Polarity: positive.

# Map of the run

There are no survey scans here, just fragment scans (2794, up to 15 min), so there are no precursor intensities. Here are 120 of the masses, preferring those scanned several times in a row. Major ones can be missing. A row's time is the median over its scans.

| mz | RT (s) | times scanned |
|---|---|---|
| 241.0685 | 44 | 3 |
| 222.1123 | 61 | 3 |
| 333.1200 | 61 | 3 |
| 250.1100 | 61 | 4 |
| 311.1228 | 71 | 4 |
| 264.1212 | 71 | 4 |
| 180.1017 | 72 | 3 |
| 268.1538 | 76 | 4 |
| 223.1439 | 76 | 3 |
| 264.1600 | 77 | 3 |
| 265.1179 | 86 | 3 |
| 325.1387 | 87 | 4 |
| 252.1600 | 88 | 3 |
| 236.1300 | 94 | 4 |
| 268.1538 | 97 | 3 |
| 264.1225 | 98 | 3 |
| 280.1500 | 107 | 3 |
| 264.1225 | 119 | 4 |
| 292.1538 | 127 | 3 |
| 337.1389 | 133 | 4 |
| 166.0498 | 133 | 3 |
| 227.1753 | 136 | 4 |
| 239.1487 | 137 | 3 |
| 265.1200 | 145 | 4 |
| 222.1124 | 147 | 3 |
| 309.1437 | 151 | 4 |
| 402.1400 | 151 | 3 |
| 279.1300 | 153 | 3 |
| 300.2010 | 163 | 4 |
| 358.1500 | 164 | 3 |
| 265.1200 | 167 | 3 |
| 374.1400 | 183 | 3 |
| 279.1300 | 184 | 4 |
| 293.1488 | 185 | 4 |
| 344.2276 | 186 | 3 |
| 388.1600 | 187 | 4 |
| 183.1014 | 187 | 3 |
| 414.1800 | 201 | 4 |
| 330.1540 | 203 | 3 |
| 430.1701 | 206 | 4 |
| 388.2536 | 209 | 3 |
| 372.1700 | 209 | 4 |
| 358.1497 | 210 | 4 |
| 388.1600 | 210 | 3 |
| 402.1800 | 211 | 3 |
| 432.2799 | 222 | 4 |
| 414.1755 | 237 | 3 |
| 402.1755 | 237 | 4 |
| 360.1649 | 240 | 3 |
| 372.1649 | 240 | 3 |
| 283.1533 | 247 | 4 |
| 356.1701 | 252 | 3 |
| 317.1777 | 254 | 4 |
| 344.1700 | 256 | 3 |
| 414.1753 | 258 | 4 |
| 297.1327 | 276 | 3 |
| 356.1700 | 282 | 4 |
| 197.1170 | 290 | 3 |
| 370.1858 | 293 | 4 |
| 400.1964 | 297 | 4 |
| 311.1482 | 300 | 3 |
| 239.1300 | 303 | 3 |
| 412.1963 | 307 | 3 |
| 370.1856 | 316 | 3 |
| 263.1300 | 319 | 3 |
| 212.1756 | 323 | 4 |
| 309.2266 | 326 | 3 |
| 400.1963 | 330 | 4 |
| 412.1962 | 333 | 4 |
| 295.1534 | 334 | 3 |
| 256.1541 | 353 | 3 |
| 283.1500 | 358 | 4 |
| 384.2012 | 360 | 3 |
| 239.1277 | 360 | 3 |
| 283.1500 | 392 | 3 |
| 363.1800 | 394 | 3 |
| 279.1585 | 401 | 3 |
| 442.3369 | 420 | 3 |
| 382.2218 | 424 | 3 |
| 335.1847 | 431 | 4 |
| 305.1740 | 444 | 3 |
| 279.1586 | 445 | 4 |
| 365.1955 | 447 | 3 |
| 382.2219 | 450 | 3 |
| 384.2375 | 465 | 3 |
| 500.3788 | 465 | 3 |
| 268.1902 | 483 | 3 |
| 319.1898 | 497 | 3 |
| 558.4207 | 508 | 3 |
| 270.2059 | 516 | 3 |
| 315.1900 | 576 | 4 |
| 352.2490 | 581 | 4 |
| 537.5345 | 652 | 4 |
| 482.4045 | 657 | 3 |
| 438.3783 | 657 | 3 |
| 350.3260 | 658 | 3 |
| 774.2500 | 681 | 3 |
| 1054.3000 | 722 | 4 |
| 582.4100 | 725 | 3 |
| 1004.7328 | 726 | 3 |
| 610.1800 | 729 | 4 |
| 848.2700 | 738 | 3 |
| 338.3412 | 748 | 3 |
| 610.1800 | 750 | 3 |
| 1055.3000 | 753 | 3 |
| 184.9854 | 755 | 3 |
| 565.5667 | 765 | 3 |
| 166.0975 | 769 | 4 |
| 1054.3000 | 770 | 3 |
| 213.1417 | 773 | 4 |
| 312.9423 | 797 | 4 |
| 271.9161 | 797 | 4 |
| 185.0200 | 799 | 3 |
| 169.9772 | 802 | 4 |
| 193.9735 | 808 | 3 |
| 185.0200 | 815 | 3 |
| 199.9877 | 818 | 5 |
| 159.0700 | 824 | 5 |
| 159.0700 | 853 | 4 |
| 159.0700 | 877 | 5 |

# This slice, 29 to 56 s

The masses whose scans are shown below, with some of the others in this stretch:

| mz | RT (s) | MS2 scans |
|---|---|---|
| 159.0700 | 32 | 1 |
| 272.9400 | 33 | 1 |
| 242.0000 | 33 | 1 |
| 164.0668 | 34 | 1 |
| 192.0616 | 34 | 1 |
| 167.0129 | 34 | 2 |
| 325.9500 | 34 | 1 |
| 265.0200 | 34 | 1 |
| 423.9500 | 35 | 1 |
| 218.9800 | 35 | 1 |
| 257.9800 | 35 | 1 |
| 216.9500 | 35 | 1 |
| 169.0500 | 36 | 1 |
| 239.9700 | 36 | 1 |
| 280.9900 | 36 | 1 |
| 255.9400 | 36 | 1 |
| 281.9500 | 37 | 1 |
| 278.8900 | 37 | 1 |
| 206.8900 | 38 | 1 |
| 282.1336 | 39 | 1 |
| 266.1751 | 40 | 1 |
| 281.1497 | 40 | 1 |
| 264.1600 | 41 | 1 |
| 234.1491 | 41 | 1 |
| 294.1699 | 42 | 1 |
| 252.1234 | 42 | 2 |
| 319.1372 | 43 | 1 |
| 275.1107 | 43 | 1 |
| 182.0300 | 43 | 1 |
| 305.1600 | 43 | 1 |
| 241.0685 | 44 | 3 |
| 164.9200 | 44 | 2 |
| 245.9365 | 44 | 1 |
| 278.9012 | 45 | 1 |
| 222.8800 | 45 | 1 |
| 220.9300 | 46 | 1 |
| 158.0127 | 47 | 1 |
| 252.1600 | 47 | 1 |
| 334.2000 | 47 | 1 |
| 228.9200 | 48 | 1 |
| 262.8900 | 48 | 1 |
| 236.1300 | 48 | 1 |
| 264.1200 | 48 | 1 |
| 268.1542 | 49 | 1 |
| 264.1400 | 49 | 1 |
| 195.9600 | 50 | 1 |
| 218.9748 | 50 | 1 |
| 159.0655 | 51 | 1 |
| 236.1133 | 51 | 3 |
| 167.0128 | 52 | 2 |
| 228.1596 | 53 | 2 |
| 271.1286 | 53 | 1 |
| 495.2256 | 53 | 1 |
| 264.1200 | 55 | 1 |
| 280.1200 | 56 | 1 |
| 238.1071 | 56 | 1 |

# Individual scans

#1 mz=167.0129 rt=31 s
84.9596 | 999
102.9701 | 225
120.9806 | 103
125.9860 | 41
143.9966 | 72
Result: Reads as inorganic or metal-containing ion. (p = 0.80)

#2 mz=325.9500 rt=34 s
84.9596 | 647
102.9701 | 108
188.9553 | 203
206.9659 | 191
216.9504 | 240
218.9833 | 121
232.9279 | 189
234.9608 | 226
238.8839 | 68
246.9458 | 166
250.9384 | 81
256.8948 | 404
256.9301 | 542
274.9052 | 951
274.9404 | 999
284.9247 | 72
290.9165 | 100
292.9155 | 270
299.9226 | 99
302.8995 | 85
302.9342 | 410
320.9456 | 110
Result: Reads as inorganic or metal-containing ion. (p = 0.80)

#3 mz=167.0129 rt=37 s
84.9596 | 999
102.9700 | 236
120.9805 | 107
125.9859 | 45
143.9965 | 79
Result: Reads as inorganic or metal-containing ion. (p = 0.80)

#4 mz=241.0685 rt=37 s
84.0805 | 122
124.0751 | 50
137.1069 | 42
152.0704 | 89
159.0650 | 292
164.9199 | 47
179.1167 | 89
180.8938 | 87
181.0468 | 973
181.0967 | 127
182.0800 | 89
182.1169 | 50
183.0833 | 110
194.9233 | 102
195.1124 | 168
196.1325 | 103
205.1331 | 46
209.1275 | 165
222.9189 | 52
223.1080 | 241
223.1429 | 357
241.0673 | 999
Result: Mass differences fit C2H4O2 to 181.0468. Fragments with one fitting formula: 159.0650 C7H11O4+. No formula scored well. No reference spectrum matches.

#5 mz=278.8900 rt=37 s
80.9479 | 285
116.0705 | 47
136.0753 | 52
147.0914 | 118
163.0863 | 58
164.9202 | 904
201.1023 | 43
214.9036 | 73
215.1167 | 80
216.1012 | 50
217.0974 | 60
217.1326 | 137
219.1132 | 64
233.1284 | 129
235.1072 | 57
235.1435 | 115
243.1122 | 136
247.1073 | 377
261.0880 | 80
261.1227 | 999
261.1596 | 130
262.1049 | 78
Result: Reads as inorganic or metal-containing ion. This scan alone may not settle the call. (p = 0.78)

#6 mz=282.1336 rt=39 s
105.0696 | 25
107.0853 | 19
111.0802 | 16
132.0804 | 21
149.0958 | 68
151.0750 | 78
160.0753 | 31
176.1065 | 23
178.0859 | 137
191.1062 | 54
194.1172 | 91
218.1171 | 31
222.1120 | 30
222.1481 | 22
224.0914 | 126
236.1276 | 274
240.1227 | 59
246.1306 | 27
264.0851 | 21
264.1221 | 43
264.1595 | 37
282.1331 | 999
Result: Ion C14H20NO5+, likely [M+H]+ of C14H19NO5; structure open. (p = 0.95). Likely class: Carboxylic acids and derivatives.
Peak formulas, by exact mass:
  282.1331 C14H20NO5+ precursor
  264.1221 C14H18NO4+
  240.1227 C12H18NO4+
  236.1276 C13H18NO3+
  224.0914 C11H14NO4+
  222.1120 C12H16NO3+
  218.1171 C13H16NO2+
  194.1172 C11H16NO2+
  191.1062 C12H15O2+
  178.0859 C10H12NO2+
  176.1065 C11H14NO+
  160.0753 C10H10NO+
  151.0750 C9H11O2+
  149.0958 C10H13O+
  132.0804 C9H10N+
  111.0802 C7H11O+
  107.0853 C8H11+
  105.0696 C8H9+
Ranked candidates for C14H19NO5 [M+H]+:
  0.22 CC(=O)C=CC=C(C)C1CNC(C(=O)O)C1CC(=O)O (in silico)
  0.78 other

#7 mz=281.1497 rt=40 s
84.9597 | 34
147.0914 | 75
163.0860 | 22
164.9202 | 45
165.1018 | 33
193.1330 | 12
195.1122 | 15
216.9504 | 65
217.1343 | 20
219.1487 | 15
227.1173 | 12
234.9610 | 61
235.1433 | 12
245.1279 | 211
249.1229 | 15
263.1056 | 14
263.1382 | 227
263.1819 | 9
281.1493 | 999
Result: The ion is C14H21N2O4+. (p = 0.99).
Peak formulas, by exact mass:
  281.1493 C14H21N2O4+ precursor
  263.1382 C14H19N2O3+
  249.1229 C13H17N2O3+
  245.1279 C14H17N2O2+
  235.1433 C13H19N2O2+
  227.1173 C14H15N2O+
  219.1487 C13H19N2O+
  195.1122 C10H15N2O2+
  193.1330 C11H17N2O+
  165.1018 C9H13N2O+
  163.0860 C9H11N2O+
  147.0914 C9H11N2+

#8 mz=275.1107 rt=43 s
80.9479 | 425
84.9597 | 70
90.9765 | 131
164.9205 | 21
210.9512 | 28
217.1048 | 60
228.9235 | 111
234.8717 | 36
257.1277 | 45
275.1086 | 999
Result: Reads as inorganic or metal-containing ion. (p = 0.80)

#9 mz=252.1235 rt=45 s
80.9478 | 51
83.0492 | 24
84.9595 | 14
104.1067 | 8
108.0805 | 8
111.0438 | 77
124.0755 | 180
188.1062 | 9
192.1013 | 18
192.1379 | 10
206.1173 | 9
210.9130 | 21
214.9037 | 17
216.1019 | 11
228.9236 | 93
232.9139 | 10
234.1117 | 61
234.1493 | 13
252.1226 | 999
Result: Best ion formula, uncertain: C13H18NO4+. (p = 0.77).
Peak formulas, by exact mass:
  252.1226 C13H18NO4+ precursor
  234.1117 C13H16NO3+
  216.1019 C13H14NO2+
  206.1173 C12H16NO2+
  192.1013 C11H14NO2+
  188.1062 C12H14NO+
  124.0755 C7H10NO+
  111.0438 C6H7O2+
  108.0805 C7H10N+
  104.1067 C5H14NO+
  83.0492 C5H7O+

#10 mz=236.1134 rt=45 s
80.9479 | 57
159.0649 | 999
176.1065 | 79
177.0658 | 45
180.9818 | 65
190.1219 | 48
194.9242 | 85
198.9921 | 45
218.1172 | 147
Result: [M+NH4]+ of C9H14O6, probably triacetin, CC(=O)OCC(COC(C)=O)OC(C)=O. (p = 0.79).
Peak formulas, by exact mass:
  159.0649 C7H11O4+
Ranked candidates for C9H14O6 [M+NH4]+:
  0.79 triacetin, CC(=O)OCC(COC(C)=O)OC(C)=O
  0.04 1,1-diacetyloxypropan-2-yl acetate, CC(=O)OC(C)C(OC(C)=O)OC(C)=O
  0.17 other

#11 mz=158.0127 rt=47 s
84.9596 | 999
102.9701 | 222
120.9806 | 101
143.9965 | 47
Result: Likely calcium adduct ion: CaC4H8NO3+. (p = 0.67)

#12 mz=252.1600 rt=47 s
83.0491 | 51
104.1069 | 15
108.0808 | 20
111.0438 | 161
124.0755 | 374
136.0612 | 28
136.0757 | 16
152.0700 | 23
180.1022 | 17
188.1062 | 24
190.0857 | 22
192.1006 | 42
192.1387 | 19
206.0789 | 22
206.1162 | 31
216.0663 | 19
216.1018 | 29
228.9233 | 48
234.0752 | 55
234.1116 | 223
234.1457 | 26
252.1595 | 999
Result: Best ion formula, uncertain: C14H22NO3+. (p = 0.69).
Peak formulas, by exact mass:
  252.1595 C14H22NO3+ precursor
  206.1162 C12H16NO2+
  192.1387 C12H18NO+
  192.1006 C11H14NO2+
  190.0857 C11H12NO2+
  188.1062 C12H14NO+
  180.1022 C10H14NO2+
  152.0700 C8H10NO2+
  136.0757 C8H10NO+
  124.0755 C7H10NO+
  111.0438 C6H7O2+
  108.0808 C7H10N+
  104.1069 C5H14NO+
  83.0491 C5H7O+

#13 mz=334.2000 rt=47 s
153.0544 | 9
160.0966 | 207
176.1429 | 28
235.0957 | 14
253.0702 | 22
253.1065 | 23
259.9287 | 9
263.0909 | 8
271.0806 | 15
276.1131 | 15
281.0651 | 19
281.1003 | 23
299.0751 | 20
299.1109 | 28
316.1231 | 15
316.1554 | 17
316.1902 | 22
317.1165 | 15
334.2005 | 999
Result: Best ion formula, uncertain: C19H28NO4+. (p = 0.67).
Peak formulas, by exact mass:
  334.2005 C19H28NO4+ precursor
  316.1902 C19H26NO3+
  235.0957 C13H15O4+
  176.1429 C12H18N+
  160.0966 C7H14NO3+
  153.0544 C8H9O3+

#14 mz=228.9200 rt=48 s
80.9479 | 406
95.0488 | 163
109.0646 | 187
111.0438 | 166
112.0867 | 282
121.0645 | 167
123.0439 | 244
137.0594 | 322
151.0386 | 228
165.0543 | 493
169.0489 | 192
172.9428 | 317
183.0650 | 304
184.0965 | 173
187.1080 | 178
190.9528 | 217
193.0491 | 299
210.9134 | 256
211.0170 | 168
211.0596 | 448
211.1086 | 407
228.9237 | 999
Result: No formula scored well. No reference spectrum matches.

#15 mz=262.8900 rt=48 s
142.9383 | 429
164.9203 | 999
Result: Reads as inorganic or metal-containing ion. This scan alone may not settle the call. (p = 0.78)

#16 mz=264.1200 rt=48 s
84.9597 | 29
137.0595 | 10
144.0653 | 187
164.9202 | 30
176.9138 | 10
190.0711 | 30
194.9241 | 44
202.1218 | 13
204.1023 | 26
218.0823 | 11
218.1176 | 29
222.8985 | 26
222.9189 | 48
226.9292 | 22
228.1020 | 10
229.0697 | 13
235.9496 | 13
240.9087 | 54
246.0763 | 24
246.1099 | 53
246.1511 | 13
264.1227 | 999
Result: Ion C14H18NO4+, likely [M+H]+ of C14H17NO4; structure open.

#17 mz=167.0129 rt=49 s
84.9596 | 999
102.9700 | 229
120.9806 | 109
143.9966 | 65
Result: Reads as inorganic or metal-containing ion. (p = 0.80)

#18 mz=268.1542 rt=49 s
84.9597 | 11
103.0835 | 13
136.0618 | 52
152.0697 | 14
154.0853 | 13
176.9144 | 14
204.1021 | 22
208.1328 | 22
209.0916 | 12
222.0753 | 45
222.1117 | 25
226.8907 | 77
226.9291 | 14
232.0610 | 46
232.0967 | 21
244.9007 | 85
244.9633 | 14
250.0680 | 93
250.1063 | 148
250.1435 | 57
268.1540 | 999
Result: Best ion formula, uncertain: C14H22NO4+. This scan alone may not settle the call.

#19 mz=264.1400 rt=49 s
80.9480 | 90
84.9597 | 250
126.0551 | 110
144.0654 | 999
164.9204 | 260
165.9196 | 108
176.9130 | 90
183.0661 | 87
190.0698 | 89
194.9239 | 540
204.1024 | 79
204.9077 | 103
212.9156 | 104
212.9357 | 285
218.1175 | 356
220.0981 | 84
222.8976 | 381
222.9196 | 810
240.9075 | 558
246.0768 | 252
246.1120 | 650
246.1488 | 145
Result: No formula scored well. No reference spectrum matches.

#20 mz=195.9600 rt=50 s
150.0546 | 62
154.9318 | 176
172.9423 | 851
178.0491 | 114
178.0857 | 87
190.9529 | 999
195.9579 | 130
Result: Reads as inorganic or metal-containing ion. (p = 0.80)

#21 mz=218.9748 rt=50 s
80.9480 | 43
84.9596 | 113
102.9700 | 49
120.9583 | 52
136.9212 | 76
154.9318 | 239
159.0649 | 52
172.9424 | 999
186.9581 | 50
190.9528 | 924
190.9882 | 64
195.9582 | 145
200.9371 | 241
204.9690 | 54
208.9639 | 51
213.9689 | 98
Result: Reads as inorganic or metal-containing ion. (p = 0.80)

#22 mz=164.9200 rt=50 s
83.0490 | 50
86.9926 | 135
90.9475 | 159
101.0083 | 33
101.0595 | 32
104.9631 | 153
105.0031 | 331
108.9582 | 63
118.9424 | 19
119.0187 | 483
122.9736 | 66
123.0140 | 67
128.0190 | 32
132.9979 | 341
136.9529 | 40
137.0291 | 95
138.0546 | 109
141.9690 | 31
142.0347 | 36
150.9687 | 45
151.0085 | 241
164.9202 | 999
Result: No formula scored well. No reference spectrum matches.

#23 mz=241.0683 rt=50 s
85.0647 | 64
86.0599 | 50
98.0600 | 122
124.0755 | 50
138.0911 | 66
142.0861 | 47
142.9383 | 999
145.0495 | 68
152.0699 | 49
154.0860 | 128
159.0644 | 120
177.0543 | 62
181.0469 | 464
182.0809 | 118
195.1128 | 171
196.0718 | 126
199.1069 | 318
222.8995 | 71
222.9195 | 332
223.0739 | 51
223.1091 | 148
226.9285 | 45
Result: The ion is C9H14NaO6+. This scan alone may not settle the call.

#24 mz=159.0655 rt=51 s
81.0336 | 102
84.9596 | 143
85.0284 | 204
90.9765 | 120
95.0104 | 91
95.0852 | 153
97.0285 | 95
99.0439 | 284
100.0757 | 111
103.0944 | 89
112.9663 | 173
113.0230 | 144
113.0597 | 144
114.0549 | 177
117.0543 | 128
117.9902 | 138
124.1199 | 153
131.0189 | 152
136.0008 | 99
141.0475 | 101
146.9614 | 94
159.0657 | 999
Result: The ion is C7H11O4+. This scan alone may not settle the call.

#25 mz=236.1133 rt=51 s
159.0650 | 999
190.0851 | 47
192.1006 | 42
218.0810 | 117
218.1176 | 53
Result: [M+NH4]+ of C9H14O6, probably triacetin, CC(=O)OCC(COC(C)=O)OC(C)=O. (p = 0.80).
Peak formulas, by exact mass:
  159.0650 C7H11O4+
Ranked candidates for C9H14O6 [M+NH4]+:
  0.80 triacetin, CC(=O)OCC(COC(C)=O)OC(C)=O
  0.04 1,1-diacetyloxypropan-2-yl acetate, CC(=O)OC(C)C(OC(C)=O)OC(C)=O
  0.16 other

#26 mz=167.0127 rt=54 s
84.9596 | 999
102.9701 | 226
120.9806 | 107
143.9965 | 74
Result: Reads as inorganic or metal-containing ion. (p = 0.80)

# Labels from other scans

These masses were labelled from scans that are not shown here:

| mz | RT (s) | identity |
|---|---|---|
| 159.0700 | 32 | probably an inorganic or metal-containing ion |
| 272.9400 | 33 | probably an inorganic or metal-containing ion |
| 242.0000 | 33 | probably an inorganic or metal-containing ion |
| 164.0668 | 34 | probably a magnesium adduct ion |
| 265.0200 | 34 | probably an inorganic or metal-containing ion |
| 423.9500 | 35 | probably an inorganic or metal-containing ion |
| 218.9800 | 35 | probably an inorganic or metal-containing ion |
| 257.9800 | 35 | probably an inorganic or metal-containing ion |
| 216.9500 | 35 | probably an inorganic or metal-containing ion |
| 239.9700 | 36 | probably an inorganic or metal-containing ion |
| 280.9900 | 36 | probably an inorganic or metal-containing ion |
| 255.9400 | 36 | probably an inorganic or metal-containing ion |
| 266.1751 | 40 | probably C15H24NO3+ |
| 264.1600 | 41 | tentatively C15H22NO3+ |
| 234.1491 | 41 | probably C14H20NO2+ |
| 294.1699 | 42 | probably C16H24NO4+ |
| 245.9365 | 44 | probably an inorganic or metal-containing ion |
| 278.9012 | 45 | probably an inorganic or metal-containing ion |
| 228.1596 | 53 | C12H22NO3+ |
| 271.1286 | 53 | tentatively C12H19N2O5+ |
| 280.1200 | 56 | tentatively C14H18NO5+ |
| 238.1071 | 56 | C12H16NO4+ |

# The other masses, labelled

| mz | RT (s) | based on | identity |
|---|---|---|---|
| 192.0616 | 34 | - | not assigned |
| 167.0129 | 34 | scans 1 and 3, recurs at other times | probably an inorganic or metal-containing ion (perhaps background, or a peak's tail) |
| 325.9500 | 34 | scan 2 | probably an inorganic or metal-containing ion |
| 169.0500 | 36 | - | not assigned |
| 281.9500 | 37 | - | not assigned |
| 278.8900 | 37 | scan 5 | probably an inorganic or metal-containing ion |
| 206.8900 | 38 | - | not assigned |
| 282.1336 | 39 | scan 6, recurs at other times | probably C14H19NO5 [M+H]+ (perhaps background, or a peak's tail) |
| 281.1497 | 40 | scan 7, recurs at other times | C14H21N2O4+ (perhaps background, or a peak's tail) |
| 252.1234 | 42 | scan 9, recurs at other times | tentatively C13H18NO4+ (perhaps background, or a peak's tail) |
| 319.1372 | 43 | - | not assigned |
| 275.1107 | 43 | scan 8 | probably an inorganic or metal-containing ion |
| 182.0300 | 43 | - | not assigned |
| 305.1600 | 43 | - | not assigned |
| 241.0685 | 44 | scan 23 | probably C9H14NaO6+ |
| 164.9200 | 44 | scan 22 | not assigned |
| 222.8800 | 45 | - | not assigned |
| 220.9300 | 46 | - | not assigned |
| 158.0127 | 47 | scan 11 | probably a calcium adduct ion |
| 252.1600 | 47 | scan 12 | tentatively C14H22NO3+ |
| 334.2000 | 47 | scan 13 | tentatively C19H28NO4+ |
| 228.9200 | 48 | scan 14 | not assigned |
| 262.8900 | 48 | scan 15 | probably an inorganic or metal-containing ion |
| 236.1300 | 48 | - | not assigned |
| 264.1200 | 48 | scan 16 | probably C14H17NO4 [M+H]+ |
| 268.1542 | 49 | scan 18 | tentatively C14H22NO4+ |
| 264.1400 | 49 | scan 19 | not assigned |
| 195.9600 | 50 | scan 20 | probably an inorganic or metal-containing ion |
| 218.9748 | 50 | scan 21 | probably an inorganic or metal-containing ion |
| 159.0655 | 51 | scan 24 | probably C7H11O4+ |
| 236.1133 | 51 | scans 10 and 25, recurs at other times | likely triacetin, C9H14O6 [M+NH4]+ (perhaps background, or a peak's tail) |
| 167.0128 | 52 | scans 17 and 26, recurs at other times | probably an inorganic or metal-containing ion (perhaps background, or a peak's tail) |
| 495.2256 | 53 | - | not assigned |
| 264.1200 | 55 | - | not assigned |